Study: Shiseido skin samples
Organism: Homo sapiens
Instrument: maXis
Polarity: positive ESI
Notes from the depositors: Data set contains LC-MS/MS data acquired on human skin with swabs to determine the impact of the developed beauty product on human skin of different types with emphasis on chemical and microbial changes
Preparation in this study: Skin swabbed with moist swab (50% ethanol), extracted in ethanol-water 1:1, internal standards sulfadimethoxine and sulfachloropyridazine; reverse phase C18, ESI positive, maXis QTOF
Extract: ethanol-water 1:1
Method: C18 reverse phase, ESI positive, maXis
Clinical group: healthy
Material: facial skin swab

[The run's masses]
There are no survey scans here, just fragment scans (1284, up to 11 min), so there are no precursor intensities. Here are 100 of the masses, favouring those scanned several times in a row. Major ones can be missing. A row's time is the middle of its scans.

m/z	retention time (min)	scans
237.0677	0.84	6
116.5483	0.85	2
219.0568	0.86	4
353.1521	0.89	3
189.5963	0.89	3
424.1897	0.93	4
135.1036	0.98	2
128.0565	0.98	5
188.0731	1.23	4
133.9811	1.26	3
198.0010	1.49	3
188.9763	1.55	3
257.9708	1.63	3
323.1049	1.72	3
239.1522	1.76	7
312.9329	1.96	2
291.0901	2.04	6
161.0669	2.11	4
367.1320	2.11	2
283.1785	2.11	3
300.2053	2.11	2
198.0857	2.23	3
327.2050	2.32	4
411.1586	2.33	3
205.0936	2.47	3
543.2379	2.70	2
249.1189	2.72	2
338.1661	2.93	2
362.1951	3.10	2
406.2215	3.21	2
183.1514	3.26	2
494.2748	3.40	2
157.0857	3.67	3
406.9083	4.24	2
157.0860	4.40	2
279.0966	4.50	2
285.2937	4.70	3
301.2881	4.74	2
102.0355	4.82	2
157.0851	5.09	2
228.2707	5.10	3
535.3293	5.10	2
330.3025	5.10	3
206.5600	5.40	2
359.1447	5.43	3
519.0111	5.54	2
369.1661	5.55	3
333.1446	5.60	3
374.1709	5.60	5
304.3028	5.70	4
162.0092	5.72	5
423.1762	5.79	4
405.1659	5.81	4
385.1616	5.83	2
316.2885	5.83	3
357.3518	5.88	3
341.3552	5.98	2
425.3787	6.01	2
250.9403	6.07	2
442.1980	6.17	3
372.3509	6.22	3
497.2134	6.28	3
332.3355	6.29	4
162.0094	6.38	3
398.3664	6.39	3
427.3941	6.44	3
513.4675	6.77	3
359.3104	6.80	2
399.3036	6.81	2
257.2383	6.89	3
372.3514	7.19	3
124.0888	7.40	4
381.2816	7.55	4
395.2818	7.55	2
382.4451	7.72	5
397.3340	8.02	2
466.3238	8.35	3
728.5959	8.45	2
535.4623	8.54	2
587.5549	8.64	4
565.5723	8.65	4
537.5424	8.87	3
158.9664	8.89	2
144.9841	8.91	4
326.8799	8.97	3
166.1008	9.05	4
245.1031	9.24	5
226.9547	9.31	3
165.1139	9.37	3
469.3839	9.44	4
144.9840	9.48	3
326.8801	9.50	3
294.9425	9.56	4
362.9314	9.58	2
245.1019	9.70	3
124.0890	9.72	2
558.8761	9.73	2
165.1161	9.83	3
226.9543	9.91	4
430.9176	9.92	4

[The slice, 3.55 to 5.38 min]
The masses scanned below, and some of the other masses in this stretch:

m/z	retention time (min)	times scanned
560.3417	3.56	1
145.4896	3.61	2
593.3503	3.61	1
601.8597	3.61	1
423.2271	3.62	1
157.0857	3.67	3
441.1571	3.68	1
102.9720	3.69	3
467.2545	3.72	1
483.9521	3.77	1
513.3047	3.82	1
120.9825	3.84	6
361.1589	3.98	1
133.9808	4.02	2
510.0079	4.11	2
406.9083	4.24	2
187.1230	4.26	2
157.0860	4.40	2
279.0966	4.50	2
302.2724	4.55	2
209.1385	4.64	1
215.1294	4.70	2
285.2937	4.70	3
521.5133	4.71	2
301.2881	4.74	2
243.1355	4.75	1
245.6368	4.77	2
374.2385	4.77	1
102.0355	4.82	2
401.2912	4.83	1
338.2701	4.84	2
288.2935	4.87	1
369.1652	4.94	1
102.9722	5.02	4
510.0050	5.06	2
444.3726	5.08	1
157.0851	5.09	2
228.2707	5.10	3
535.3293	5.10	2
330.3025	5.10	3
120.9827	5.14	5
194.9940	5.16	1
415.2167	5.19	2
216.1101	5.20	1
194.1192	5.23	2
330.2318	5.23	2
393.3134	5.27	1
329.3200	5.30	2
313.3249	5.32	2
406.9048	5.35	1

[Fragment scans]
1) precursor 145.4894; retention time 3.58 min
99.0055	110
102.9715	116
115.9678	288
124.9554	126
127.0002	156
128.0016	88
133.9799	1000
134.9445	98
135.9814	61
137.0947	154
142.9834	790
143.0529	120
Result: Likely inorganic or metal-containing ion. This scan alone may not settle the call.

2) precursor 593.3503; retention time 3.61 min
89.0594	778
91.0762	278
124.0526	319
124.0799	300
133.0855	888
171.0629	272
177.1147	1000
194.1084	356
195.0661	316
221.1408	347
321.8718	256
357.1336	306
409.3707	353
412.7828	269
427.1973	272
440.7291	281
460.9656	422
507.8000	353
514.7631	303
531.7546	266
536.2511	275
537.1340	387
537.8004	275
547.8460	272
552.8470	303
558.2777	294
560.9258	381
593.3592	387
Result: No annotation.

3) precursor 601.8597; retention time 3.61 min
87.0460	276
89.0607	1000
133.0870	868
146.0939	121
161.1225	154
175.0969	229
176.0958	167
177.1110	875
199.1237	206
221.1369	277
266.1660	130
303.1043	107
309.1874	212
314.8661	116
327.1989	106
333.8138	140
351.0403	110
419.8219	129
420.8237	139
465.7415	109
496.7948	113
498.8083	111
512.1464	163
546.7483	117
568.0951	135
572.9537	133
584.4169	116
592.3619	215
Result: Unassigned.

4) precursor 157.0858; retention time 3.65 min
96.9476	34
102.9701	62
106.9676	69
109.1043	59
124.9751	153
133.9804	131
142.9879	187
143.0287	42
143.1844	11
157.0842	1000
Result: Likely inorganic or metal-containing ion.

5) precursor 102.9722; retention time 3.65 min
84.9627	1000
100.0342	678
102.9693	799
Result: Likely inorganic or metal-containing ion. This scan alone may not settle the call.

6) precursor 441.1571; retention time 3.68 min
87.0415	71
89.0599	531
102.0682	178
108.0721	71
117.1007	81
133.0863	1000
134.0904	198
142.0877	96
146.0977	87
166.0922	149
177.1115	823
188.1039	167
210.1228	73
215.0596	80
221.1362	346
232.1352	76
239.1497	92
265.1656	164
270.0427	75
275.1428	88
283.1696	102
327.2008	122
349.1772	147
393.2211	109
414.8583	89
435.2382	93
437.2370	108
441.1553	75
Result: Tentatively syringaresinol, COc1cc(C2OCC3C(c4cc(OC)c(O)c(OC)c4)OCC23)cc(OC)c1O or a related isomer (C22H26O8, [M+Na]+). Another ion of the same compound would help confirm this.
Peak assignments: 89.0599 C4H9O2+; 133.0863 C6H13O3+; 177.1115 C8H17O4+; 221.1362 C10H21O5+; 441.1553 precursor

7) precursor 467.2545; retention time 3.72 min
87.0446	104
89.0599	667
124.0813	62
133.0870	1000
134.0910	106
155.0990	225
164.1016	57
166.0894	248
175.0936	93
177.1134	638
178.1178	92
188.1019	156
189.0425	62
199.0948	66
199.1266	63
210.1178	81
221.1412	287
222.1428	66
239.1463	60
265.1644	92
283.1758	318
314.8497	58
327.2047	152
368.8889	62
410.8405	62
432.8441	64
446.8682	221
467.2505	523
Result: No annotation.

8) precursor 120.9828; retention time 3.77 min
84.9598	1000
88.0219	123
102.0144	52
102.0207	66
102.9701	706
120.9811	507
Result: Likely inorganic or metal-containing ion. This scan alone may not settle the call.

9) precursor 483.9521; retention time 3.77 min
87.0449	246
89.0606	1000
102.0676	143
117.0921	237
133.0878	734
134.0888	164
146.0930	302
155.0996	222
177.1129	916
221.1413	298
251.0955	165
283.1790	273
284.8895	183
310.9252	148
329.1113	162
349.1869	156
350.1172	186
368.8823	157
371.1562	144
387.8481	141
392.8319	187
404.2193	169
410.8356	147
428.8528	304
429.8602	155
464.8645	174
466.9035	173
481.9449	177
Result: No annotation.

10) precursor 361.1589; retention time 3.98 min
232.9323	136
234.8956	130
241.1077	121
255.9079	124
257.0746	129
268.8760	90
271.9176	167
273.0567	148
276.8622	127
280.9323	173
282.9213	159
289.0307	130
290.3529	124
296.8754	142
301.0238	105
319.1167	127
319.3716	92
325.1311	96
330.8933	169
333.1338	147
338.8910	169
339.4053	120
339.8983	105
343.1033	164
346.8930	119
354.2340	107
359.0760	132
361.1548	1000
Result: Best ion formula, uncertain: C19H22FN2O4+. This scan alone may not settle the call. Some main peaks are unassigned, so the spectrum may be mixed.

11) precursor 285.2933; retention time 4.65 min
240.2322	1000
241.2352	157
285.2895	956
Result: Best ion formula, uncertain: C17H37N2O+. This scan alone may not settle the call.
Peak assignments: 240.2322 C15H30NO+ (loss of C2H7N); 285.2895 precursor
Ranked candidates for C17H36N2O [M+H]+: N-[3-(Dimethylamino)propyl]dodecanamide, CCCCCCCCCCCC(=O)NCCCN(C)C: 0.08; N-[2-(dimethylamino)ethyl]tridecanamide, CCCCCCCCCCCCC(=O)NCCN(C)C: 0.03; something else: 0.89

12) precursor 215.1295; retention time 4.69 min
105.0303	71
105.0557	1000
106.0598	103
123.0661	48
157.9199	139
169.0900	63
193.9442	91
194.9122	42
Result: Tentative formulas, best first: C11H19O4+, score 0.24; C12H15N4+, score 0.12.

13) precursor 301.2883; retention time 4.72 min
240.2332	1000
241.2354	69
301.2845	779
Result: [M+H]+ of C17H36N2O2; probably lauramidopropyl dimethylamine oxide, CCCCCCCCCCCC(=O)NCCC[N+](C)(C)[O-] or a near isomer. Likely class: Fatty Acyls.
Peak assignments: 240.2332 C15H30NO+ (loss of C2H7NO); 301.2845 precursor

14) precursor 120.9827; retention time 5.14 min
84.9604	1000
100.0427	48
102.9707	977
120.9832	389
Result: Likely inorganic or metal-containing ion. This scan alone may not settle the call.

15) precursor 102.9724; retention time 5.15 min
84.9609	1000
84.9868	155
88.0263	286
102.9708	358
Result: Likely inorganic or metal-containing ion.

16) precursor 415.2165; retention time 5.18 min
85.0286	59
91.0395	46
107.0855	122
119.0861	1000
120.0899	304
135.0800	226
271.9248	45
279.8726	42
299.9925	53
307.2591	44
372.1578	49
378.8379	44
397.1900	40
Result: Best ion formula, uncertain: C24H32ClN2O2+.
Peak assignments: 85.0286 C4H5O2+; 107.0855 C8H11+; 119.0861 C9H11+; 135.0800 C9H11O+

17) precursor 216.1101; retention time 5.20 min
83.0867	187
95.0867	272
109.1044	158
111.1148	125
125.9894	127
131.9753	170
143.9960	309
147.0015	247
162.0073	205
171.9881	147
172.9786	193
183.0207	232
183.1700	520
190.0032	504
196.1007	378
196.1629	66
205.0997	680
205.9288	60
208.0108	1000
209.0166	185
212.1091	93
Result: No confident match or formula.

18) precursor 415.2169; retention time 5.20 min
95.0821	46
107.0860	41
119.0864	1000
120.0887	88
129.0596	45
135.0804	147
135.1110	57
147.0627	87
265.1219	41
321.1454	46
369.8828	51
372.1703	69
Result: Ion C24H31O6+, likely [M+H]+ of C24H30O6; structure open. This scan alone may not settle the call.
Peak assignments: 107.0860 C8H11+; 119.0864 C9H11+; 135.0804 C9H11O+; 265.1219 C18H17O2+; 321.1454 C21H21O3+

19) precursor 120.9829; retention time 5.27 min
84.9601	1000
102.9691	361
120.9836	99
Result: Likely inorganic or metal-containing ion. This scan alone may not settle the call.

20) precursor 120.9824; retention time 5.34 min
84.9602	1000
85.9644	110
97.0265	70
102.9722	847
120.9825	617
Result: Likely inorganic or metal-containing ion. This scan alone may not settle the call.

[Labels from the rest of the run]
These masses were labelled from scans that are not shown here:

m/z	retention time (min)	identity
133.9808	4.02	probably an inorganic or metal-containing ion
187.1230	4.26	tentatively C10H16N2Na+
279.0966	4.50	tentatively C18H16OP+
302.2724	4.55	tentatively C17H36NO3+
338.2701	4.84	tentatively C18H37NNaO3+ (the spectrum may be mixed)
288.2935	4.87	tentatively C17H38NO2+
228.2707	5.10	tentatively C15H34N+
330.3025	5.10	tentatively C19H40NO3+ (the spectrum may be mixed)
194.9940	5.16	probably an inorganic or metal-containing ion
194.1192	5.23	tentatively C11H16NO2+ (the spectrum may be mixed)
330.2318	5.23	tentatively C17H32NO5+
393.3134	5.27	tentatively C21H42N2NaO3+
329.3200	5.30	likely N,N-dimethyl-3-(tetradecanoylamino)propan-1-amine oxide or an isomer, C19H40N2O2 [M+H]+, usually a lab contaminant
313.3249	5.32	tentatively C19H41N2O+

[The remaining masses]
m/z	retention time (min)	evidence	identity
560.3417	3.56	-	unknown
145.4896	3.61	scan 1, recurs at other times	probably an inorganic or metal-containing ion (perhaps background, or a peak's tail)
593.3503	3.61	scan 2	unknown
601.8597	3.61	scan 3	unknown
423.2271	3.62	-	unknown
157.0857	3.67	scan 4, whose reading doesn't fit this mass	unknown
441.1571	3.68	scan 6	tentatively syringaresinol or an isomer, C22H26O8 [M+Na]+
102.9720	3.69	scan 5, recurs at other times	probably an inorganic or metal-containing ion (perhaps background, or a peak's tail)
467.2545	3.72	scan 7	unknown
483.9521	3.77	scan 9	unknown
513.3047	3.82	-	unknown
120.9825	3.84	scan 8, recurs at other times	probably an inorganic or metal-containing ion (perhaps background, or a peak's tail)
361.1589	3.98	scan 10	tentatively C19H22FN2O4+ (the spectrum may be mixed)
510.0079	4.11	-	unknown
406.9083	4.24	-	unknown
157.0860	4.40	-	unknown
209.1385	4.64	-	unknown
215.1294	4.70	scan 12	unknown
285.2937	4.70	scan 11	tentatively C17H37N2O+
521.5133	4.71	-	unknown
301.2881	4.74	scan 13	likely lauramidopropyl dimethylamine oxide or an isomer, C17H36N2O2 [M+H]+, usually a lab contaminant
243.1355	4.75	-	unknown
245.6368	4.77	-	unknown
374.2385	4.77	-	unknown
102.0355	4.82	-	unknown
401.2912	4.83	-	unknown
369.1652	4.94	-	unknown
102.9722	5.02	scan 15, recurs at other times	probably an inorganic or metal-containing ion (perhaps background, or a peak's tail)
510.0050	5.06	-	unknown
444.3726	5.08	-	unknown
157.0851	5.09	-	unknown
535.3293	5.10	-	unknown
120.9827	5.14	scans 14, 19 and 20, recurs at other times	probably an inorganic or metal-containing ion (perhaps background, or a peak's tail)
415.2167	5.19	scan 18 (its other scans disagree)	probably C24H30O6 [M+H]+
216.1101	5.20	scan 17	unknown
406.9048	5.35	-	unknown